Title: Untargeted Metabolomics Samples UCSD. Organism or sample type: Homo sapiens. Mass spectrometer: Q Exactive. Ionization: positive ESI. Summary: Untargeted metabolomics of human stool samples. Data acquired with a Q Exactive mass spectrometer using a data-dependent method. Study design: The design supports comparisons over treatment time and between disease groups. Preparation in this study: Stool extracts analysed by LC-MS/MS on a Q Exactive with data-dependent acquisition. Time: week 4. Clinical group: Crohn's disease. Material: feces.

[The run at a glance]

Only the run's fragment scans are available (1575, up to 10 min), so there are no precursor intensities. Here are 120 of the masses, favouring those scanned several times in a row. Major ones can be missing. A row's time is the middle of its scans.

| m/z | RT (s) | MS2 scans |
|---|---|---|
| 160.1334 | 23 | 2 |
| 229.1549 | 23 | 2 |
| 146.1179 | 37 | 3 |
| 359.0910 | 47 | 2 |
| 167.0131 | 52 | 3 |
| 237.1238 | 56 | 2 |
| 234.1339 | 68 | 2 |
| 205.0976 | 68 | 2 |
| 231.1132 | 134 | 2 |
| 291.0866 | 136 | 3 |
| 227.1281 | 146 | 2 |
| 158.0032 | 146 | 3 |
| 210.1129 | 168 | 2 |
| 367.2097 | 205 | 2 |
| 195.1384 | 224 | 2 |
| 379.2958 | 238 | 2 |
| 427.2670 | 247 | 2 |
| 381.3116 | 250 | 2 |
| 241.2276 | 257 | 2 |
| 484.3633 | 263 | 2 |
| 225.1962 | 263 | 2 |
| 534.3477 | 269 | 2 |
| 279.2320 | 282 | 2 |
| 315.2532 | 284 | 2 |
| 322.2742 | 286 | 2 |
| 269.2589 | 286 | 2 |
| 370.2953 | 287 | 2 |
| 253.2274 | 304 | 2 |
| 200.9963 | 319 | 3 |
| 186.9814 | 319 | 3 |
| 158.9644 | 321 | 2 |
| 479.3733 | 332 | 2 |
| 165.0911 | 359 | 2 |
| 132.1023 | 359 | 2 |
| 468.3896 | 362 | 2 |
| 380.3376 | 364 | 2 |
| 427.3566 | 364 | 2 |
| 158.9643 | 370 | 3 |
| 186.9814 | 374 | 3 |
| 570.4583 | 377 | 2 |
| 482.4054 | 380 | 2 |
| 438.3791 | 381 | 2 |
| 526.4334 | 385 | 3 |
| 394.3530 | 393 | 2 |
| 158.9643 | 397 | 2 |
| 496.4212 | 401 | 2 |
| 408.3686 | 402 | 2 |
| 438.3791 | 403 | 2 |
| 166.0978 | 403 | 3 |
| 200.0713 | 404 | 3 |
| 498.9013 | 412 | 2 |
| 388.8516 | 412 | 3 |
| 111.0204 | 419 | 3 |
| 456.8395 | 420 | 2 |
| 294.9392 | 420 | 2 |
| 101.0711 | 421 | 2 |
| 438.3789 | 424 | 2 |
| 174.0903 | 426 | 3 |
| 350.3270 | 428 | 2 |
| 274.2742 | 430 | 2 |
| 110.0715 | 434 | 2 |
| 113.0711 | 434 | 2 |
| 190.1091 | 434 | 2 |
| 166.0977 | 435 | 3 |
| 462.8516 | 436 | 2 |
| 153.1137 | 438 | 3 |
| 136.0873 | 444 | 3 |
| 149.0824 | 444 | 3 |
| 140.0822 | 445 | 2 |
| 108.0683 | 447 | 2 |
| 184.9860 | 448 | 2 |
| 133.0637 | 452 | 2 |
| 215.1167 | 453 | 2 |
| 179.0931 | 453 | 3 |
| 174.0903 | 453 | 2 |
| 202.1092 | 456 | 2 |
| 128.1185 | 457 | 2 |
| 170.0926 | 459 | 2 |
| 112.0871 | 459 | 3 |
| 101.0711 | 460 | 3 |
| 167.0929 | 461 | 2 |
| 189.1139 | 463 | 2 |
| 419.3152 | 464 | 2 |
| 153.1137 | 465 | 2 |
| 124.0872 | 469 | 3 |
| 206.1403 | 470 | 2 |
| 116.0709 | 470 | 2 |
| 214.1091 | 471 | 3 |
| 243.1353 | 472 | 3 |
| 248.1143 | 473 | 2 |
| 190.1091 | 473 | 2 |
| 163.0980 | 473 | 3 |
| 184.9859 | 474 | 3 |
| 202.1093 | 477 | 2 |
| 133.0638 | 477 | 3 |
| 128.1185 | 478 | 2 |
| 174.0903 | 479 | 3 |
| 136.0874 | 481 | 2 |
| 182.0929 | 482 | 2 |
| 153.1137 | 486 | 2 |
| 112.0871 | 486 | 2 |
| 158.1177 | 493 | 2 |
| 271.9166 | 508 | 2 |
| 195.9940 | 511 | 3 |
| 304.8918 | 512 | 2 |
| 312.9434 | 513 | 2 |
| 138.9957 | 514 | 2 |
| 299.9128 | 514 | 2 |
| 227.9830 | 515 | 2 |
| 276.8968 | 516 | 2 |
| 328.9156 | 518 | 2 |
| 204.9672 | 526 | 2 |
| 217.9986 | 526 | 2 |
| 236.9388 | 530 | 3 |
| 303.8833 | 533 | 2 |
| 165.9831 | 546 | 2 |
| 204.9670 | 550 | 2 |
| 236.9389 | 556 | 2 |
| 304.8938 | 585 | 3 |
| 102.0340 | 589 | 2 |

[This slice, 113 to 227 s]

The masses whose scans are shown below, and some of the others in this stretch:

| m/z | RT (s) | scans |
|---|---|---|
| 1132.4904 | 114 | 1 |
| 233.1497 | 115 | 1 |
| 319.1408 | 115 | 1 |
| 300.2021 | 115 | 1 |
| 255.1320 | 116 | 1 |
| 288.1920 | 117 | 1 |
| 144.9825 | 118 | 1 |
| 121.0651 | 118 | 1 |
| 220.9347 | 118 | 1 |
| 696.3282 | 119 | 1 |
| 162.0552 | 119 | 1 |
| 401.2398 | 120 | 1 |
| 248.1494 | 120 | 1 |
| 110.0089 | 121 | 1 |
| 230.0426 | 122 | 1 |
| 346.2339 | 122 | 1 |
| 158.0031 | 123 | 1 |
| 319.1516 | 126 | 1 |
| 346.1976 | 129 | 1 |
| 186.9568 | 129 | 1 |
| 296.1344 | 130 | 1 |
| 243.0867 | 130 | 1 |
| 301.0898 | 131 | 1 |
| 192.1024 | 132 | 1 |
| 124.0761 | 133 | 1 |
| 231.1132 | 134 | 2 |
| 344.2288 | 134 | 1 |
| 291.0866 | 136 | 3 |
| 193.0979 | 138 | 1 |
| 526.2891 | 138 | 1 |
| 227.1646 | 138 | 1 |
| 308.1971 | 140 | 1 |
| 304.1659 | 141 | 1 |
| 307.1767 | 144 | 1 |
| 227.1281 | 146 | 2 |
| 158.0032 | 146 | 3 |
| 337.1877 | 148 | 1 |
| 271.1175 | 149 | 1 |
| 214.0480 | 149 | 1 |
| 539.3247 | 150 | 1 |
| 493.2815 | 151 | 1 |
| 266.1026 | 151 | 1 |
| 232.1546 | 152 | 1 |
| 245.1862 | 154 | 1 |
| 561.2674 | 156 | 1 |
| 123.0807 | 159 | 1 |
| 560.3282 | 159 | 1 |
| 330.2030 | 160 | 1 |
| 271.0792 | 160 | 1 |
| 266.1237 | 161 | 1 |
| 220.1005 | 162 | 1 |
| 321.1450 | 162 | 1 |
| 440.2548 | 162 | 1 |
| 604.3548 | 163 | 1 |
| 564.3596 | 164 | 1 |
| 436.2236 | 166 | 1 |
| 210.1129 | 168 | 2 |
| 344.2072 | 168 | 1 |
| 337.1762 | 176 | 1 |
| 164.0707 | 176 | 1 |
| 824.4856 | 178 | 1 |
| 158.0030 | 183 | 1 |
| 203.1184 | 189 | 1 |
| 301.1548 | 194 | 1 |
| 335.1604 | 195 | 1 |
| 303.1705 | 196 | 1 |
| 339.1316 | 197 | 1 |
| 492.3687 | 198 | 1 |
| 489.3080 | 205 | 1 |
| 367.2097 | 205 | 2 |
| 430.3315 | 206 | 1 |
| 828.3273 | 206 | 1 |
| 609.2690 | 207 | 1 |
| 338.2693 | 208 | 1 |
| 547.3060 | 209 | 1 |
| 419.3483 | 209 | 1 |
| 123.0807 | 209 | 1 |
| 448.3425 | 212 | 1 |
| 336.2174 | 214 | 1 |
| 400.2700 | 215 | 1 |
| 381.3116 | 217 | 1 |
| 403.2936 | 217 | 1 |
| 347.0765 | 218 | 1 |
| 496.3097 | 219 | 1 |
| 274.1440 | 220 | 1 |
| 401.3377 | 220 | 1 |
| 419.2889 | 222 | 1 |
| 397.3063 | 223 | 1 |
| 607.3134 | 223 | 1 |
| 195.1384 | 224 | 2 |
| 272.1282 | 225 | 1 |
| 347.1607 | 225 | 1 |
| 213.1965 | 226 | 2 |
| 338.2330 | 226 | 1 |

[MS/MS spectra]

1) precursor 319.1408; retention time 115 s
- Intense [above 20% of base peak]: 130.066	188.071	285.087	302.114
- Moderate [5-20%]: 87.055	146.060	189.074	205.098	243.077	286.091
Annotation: [M+H]+ of C15H18N4O4; probably Asn-Trp, NC(=O)CC(N)C(=O)NC(Cc1c[nH]c2ccccc12)C(=O)O or a near isomer. Likely class: Carboxylic acids and derivatives.
Peak formulas, by exact mass:
302.114 C15H16N3O4+ (NH3 lost)
243.077 C13H11N2O3+ (C2H8N2O lost)
205.098 C11H13N2O2+
188.071 C11H10NO2+
146.060 C9H8NO+
130.066 C9H8N+
87.055 C3H7N2O+

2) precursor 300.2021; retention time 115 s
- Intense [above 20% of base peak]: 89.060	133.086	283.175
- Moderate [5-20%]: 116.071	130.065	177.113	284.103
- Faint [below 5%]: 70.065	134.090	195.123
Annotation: [M+NH4]+ of C12H26O7; best candidate, uncertain: Hexaethylene glycol, OCCOCCOCCOCCOCCOCCO. Likely class: Organooxygen compounds.
Possible structures for C12H26O7 [M+NH4]+ (probability):
Hexaethylene glycol, OCCOCCOCCOCCOCCOCCO 0.66
other 0.34
Peak formulas, by exact mass:
283.175 C12H27O7+ (NH3 lost)
195.123 C8H19O5+
133.086 C6H13O3+
89.060 C4H9O2+

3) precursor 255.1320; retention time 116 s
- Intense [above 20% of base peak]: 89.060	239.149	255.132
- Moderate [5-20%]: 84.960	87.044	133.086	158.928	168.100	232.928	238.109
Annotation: Tentative composition C10H20N2NaO4+. A better scan would help confirm this.

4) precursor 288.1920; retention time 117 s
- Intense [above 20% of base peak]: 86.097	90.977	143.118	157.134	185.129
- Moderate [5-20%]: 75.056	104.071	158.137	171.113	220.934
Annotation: C13H26N3O4+; most likely C13H25N3O4 as [M+H]+. No structure assigned.
Possible structures for C13H25N3O4 [M+H]+ (probability):
Gly-Ile-Val, CCC(C)C(NC(=O)CN)C(=O)NC(C(=O)O)C(C)C 0.10
Gly-Leu-Val, CC(C)CC(NC(=O)CN)C(=O)NC(C(=O)O)C(C)C 0.06
CCC(NC(=O)C(NC(=O)C(C)N)C(C)CC)C(=O)O (in silico) 0.05
other 0.79
Peak formulas, by exact mass:
185.129 C9H17N2O2+
171.113 C8H15N2O2+
157.134 C8H17N2O+
143.118 C7H15N2O+
104.071 C4H10NO2+
86.097 C5H12N+
75.056 C2H7N2O+

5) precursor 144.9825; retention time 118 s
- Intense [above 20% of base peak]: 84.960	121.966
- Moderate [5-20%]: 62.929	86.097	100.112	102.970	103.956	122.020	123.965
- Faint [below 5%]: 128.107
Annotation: Reads as inorganic or metal-containing ion.

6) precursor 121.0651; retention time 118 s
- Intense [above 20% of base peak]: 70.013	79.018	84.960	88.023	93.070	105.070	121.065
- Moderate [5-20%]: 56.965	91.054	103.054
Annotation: Ion formula C8H9O+; adduct and structure open.

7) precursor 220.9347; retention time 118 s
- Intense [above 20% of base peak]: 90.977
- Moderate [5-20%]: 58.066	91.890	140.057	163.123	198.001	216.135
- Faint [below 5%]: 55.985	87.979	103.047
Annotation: Unassigned.

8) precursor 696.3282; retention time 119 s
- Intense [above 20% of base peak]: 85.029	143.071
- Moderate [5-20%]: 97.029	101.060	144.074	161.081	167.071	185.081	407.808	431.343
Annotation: Tentative composition C27H54NO19+.
Peak formulas, by exact mass:
185.081 C9H13O4+
167.071 C9H11O3+
161.081 C7H13O4+
143.071 C7H11O3+
101.060 C5H9O2+
97.029 C5H5O2+
85.029 C4H5O2+

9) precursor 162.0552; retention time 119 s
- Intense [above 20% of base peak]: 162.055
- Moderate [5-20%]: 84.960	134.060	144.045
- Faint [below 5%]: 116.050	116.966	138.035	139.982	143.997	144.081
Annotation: Tentative composition C9H8NO2+.

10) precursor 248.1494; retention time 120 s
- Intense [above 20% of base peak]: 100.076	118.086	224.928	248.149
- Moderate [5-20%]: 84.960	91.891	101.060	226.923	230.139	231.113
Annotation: C11H22NO5+; most likely C11H21NO5 as [M+H]+. No structure assigned. A better scan would help confirm this.
Peak formulas, by exact mass:
248.149 precursor
230.139 C11H20NO4+ (H2O lost)
118.086 C5H12NO2+
101.060 C5H9O2+
100.076 C5H10NO+

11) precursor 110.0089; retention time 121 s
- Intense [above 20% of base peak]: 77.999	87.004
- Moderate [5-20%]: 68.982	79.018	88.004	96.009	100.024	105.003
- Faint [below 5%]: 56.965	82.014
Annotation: Reads as magnesium adduct ion (MgC3H4NO2+).

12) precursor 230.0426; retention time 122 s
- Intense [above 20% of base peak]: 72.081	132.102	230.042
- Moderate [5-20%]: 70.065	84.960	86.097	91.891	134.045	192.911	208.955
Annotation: Ion formula C10H9NNaO4+; adduct and structure open. Another ion of the same compound would help confirm this. Some main peaks are unassigned, so the spectrum may be mixed.

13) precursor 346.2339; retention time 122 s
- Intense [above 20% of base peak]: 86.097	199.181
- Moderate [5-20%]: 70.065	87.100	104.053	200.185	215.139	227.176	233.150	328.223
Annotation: [M+H]+ of C16H31N3O5; a weak lead is Leu-Leu-Thr, CC(C)CC(N)C(=O)NC(CC(C)C)C(=O)NC(C(=O)O)C(C)O or something close to it.
Peak formulas, by exact mass:
328.223 C16H30N3O4+ (H2O lost)
233.150 C10H21N2O4+
227.176 C12H23N2O2+
215.139 C10H19N2O3+
199.181 C11H23N2O+
86.097 C5H12N+
70.065 C4H8N+

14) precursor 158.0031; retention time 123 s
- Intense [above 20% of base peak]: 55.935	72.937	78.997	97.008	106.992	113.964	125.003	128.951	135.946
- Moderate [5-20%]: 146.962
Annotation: Reads as inorganic or metal-containing ion. A better scan would help confirm this.

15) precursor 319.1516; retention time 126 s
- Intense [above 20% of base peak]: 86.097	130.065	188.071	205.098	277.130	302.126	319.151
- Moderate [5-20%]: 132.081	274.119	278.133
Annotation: Tentative composition C14H19N6O3+. A better scan would help confirm this.
Peak formulas, by exact mass:
319.151 precursor
302.126 C14H16N5O3+ (NH3 lost)
277.130 C13H17N4O3+ (CH2N2 lost)
205.098 C11H13N2O2+
188.071 C11H10NO2+
132.081 C9H10N+
130.065 C9H8N+
86.097 C5H12N+

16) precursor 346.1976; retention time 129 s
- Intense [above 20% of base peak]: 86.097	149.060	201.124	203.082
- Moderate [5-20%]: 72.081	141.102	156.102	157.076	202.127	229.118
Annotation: C15H28N3O6+; most likely C15H27N3O6 as [M+H]+. No structure assigned.
Possible structures for C15H27N3O6 [M+H]+ (probability):
Leu-Asp-Val, CC(C)CC(N)C(=O)NC(CC(=O)O)C(=O)NC(C(=O)O)C(C)C 0.29
Asp-Leu-Val, CC(C)CC(NC(=O)C(N)CC(=O)O)C(=O)NC(C(=O)O)C(C)C 0.13
Asp-Ile-Val, CCC(C)C(NC(=O)C(N)CC(=O)O)C(=O)NC(C(=O)O)C(C)C 0.08
Ile-Asp-Val, CCC(C)C(N)C(=O)NC(CC(=O)O)C(=O)NC(C(=O)O)C(C)C 0.06
Val-Asp-Ile, CCC(C)C(NC(=O)C(CC(=O)O)NC(=O)C(N)C(C)C)C(=O)O 0.04
other 0.40
Peak formulas, by exact mass:
229.118 C10H17N2O4+
201.124 C9H17N2O3+
157.076 C10H9N2+
156.102 C8H14NO2+
149.060 C9H9O2+
141.102 C7H13N2O+
86.097 C5H12N+
72.081 C4H10N+

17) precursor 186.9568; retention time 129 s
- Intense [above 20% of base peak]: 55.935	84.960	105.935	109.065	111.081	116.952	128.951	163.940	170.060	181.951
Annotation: Reads as inorganic or metal-containing ion.

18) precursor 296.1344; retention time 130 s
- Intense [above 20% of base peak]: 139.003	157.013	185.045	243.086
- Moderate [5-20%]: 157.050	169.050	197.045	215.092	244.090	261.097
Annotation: Mass differences fit H2O + NH3 to 261.097.

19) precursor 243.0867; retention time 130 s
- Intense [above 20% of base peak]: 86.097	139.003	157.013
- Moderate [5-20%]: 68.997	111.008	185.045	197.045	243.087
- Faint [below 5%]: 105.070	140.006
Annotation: Mass differences fit C2H6O to 197.045. By mass alone: 157.013 C6H5O5+, 111.008 C5H3O3+.

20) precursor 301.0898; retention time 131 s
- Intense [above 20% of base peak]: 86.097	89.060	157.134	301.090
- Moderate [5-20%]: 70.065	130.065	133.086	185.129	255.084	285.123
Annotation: Mass differences fit CH2O2 to 255.084. By mass alone: 133.086 C6H13O3+, 89.060 C4H9O2+, 86.097 C5H12N+, 70.065 C4H8N+. Often a marker: 133.086 (polyethylene glycol unit), 89.060 (polyethylene glycol unit), 86.097 (leucine or isoleucine immonium); isomers are possible.

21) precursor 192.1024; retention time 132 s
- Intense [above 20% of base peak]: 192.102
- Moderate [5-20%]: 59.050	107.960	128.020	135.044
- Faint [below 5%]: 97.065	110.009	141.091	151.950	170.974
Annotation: Tentative composition C11H14NO2+. Another ion of the same compound would help confirm this.

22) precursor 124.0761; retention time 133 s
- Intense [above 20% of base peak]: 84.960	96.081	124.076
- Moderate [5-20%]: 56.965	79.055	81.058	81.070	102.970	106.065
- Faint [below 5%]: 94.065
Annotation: Ion formula C7H10NO+; adduct and structure open.

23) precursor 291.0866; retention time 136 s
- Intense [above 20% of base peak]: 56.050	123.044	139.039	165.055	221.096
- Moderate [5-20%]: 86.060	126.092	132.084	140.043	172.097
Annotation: [M+H]+ of C15H14O6; a weak lead is epicatechin, Oc1cc(O)c2c(c1)OC(c1ccc(O)c(O)c1)C(O)C2 or something close to it.
Possible structures for C15H14O6 [M+H]+ (probability):
epicatechin, Oc1cc(O)c2c(c1)OC(c1ccc(O)c(O)c1)C(O)C2 0.33
Robinetinidol, Oc1ccc2c(c1)OC(c1cc(O)c(O)c(O)c1)C(O)C2 0.03
other 0.64
Peak formulas, by exact mass:
165.055 C9H9O3+
139.039 C7H7O3+
123.044 C7H7O2+

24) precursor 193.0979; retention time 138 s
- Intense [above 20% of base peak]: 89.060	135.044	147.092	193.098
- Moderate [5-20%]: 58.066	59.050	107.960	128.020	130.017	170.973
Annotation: C10H13N2O2+; most likely C10H12N2O2 as [M+H]+. No structure assigned.
Peak formulas, by exact mass:
193.098 precursor
147.092 C9H11N2+ (CH2O2 lost)
135.044 C8H7O2+ (C2H6N2 lost)
59.050 C3H7O+
58.066 C3H8N+

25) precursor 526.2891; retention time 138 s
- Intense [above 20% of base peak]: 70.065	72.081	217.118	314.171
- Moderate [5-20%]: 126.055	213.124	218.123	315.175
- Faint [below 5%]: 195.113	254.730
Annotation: Tentative composition C24H40N5O8+.
Peak formulas, by exact mass:
314.171 C14H24N3O5+
217.118 C9H17N2O4+
213.124 C10H17N2O3+
195.113 C10H15N2O2+
126.055 C6H8NO2+
72.081 C4H10N+
70.065 C4H8N+

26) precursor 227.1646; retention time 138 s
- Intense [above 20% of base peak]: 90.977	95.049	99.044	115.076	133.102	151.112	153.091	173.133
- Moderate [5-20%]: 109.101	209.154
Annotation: C13H23O3+; most likely C13H22O3 as [M+H]+. No structure assigned.
Peak formulas, by exact mass:
209.154 C13H21O2+ (H2O lost)
173.133 C13H17+ (3 H2O lost)
153.091 C9H13O2+ (C4H10O lost)
151.112 C10H15O+ (C3H8O2 lost)
133.102 C10H13+
115.076 C6H11O2+
109.101 C8H13+
99.044 C5H7O2+
95.049 C6H7O+

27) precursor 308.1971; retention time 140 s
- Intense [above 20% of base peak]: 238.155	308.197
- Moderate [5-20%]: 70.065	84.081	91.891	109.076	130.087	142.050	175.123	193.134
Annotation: Tentative composition C16H26N3O3+. Another ion of the same compound would help confirm this.
Peak formulas, by exact mass:
308.197 precursor
238.155 C12H20N3O2+ (C4H6O lost)
193.134 C11H17N2O+
175.123 C11H15N2+
142.050 C6H8NO3+
130.087 C6H12NO2+
109.076 C6H9N2+
84.081 C5H10N+
70.065 C4H8N+

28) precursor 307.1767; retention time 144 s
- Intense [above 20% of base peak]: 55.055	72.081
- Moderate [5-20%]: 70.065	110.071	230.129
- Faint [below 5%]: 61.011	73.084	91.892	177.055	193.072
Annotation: C15H23N4O3+; most likely C15H22N4O3 as [M+H]+. No structure assigned.
Peak formulas, by exact mass:
230.129 C13H16N3O+ (C2H7NO2 lost)
193.072 C8H9N4O2+
177.055 C10H9O3+
110.071 C5H8N3+
72.081 C4H10N+
70.065 C4H8N+
55.055 C4H7+

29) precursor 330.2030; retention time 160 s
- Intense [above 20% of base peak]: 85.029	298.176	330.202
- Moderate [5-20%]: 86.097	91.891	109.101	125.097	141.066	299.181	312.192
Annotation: Tentative composition C15H28N3O5+. A better scan would help confirm this.
Peak formulas, by exact mass:
330.202 precursor
312.192 C15H26N3O4+ (H2O lost)
298.176 C14H24N3O4+ (CH4O lost)
141.066 C6H9N2O2+
125.097 C8H13O+
109.101 C8H13+
86.097 C5H12N+
85.029 C4H5O2+

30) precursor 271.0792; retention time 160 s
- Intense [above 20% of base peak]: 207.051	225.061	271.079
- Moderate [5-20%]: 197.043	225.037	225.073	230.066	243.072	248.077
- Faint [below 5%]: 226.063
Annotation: Ion formula C10H16NaO7+; adduct and structure open. Another ion of the same compound would help confirm this.

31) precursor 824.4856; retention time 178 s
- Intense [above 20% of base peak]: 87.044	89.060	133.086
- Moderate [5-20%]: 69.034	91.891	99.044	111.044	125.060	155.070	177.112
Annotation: Tentative composition C36H74NO19+.
Possible structures for C36H70O19 [M+NH4]+ (probability):
OCCOCCOCCOCCOCCOCCOCCOCCOC1COC2C(OCCOCCOCCOCCOCCOCCOCCO)COC12 (in silico) 0.09
OCCOCCOCCOCCOCCOCCOCCOCCOCCOC1COC2C(OCCOCCOCCOCCOCCOCCO)COC12 (in silico) 0.03
other 0.88
Peak formulas, by exact mass:
177.112 C8H17O4+
155.070 C8H11O3+
133.086 C6H13O3+
125.060 C7H9O2+
111.044 C6H7O2+
99.044 C5H7O2+
89.060 C4H9O2+
87.044 C4H7O2+
69.034 C4H5O+

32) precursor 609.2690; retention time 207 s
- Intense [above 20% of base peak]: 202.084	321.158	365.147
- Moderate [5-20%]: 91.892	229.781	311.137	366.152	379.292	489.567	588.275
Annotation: Unassigned.

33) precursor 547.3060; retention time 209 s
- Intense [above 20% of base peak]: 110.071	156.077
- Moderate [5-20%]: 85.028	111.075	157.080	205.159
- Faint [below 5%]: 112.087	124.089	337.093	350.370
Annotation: By mass alone: 156.077 C6H10N3O2+, 110.071 C5H8N3+, 85.028 C4H5O2+. Often a marker: 110.071 (histidine immonium); isomers are possible.

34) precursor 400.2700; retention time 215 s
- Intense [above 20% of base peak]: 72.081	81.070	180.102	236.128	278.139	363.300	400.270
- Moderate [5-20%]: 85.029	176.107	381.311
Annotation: Tentative composition C21H38NO6+.

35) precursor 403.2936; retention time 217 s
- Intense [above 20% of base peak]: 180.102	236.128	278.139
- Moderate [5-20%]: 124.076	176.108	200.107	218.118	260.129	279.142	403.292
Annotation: Ion formula C22H40N2NaO3+; adduct and structure open. Another ion of the same compound would help confirm this. Some main peaks are unassigned, so the spectrum may be mixed.

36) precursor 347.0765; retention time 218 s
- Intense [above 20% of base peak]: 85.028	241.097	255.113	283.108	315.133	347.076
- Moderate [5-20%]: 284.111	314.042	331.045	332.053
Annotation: C17H15O8+; most likely C17H14O8 as [M+H]+. No structure assigned.

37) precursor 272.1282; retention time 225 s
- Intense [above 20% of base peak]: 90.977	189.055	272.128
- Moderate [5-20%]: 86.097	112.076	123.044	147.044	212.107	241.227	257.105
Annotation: C16H18NO3+; most likely C16H17NO3 as [M+H]+. No structure assigned.
Possible structures for C16H17NO3 [M+H]+ (probability):
O=C(C=CC=Cc1ccc(O)c(O)c1)N1C=CCCC1 (in silico) 0.19
O=C(C=CC1OC1c1ccc(O)cc1)N1C=CCCC1 (in silico) 0.03
other 0.78
Peak formulas, by exact mass:
272.128 precursor
257.105 C15H15NO3+•
212.107 C14H14NO+ (C2H4O2 lost)
189.055 C11H9O3+ (C5H9N lost)
147.044 C9H7O2+
123.044 C7H7O2+
112.076 C6H10NO+
86.097 C5H12N+

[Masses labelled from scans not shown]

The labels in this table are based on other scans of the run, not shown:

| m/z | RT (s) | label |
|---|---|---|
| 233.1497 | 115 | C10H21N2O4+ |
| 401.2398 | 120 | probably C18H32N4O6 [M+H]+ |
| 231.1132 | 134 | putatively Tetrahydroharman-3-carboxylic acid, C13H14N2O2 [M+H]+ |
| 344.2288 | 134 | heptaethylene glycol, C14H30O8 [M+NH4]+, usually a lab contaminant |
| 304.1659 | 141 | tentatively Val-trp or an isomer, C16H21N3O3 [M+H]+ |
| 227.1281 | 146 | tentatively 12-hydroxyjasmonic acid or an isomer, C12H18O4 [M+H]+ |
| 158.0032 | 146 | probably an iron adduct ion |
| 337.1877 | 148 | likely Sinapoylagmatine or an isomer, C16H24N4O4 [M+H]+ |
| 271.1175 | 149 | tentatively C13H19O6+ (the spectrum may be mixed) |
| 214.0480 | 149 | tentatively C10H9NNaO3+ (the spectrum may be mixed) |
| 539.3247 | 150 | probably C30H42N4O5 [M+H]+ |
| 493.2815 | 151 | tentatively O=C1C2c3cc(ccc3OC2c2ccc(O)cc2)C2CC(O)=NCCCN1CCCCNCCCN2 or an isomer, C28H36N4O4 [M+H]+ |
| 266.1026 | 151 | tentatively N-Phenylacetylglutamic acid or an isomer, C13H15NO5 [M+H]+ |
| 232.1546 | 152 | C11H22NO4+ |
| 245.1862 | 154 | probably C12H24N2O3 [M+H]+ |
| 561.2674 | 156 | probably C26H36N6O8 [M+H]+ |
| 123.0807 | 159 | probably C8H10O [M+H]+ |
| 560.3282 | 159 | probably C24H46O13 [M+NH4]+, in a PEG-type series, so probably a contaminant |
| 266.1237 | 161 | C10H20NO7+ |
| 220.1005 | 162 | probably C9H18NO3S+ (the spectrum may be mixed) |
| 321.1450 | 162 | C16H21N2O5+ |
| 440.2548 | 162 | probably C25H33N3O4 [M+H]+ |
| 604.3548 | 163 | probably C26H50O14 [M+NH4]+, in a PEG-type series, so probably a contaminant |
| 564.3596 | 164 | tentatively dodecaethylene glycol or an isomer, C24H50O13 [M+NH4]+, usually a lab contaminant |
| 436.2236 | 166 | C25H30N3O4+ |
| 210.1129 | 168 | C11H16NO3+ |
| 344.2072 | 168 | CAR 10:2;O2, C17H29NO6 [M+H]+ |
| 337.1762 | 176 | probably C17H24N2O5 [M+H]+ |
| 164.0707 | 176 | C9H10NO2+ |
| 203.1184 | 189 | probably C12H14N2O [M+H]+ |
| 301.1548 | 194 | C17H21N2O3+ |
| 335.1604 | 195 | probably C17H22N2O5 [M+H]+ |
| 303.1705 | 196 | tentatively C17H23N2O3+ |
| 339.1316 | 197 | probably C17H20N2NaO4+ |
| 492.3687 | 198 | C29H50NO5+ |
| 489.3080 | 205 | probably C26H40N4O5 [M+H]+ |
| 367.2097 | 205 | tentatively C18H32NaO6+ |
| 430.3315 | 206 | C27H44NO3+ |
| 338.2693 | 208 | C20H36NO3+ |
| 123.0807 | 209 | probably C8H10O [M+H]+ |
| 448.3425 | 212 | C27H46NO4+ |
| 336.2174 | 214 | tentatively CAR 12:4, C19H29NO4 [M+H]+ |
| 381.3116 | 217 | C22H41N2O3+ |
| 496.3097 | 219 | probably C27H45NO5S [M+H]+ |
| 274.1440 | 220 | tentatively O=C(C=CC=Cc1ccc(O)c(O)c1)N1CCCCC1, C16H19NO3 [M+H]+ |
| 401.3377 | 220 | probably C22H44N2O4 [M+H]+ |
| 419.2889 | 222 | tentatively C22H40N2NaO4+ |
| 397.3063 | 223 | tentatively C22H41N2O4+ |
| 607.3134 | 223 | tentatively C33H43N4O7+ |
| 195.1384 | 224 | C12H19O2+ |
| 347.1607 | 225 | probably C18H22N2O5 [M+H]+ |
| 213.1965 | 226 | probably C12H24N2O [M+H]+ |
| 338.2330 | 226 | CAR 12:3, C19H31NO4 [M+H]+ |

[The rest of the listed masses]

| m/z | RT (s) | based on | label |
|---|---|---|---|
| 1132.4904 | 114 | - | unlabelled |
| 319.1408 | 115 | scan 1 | likely Asn-Trp or an isomer, C15H18N4O4 [M+H]+ |
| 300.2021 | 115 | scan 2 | tentatively Hexaethylene glycol, C12H26O7 [M+NH4]+, usually a lab contaminant |
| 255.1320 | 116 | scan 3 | tentatively C10H20N2NaO4+ |
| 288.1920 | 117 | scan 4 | probably C13H25N3O4 [M+H]+ |
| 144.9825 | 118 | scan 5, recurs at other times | probably an inorganic or metal-containing ion (perhaps background, or a peak's tail) |
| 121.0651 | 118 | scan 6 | probably C8H9O+ |
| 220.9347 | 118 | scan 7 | unlabelled |
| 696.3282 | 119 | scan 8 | tentatively C27H54NO19+ |
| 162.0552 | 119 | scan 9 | tentatively C9H8NO2+ |
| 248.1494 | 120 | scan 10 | probably C11H21NO5 [M+H]+ |
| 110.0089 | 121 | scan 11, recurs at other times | probably a magnesium adduct ion (perhaps background, or a peak's tail) |
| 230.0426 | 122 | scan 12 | probably C10H9NNaO4+ (the spectrum may be mixed) |
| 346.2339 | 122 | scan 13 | tentatively Leu-Leu-Thr or an isomer, C16H31N3O5 [M+H]+ |
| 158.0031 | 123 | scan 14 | probably an inorganic or metal-containing ion |
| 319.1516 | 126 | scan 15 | tentatively C14H19N6O3+ |
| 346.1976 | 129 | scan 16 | probably C15H27N3O6 [M+H]+ |
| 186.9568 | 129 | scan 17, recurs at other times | probably an inorganic or metal-containing ion (perhaps background, or a peak's tail) |
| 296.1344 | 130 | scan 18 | unlabelled |
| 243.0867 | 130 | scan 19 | unlabelled |
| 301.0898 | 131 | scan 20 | unlabelled |
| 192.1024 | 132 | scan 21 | tentatively C11H14NO2+ |
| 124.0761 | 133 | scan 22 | probably C7H10NO+ |
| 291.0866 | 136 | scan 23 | tentatively epicatechin or an isomer, C15H14O6 [M+H]+ |
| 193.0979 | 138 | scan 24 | probably C10H12N2O2 [M+H]+ |
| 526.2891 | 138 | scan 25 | tentatively C24H40N5O8+ |
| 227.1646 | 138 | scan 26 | probably C13H22O3 [M+H]+ |
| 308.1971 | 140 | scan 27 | tentatively C16H26N3O3+ |
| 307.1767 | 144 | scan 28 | probably C15H22N4O3 [M+H]+ |
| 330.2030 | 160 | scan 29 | tentatively C15H28N3O5+ |
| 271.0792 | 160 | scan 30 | probably C10H16NaO7+ |
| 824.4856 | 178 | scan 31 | tentatively C36H74NO19+ |
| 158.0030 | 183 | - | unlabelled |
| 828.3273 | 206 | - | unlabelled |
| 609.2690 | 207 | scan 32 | unlabelled |
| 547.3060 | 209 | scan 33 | unlabelled |
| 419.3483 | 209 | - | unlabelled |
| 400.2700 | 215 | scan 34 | tentatively C21H38NO6+ |
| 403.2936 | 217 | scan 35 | probably C22H40N2NaO3+ (the spectrum may be mixed) |
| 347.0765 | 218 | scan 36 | probably C17H14O8 [M+H]+ |
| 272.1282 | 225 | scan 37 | probably C16H17NO3 [M+H]+ |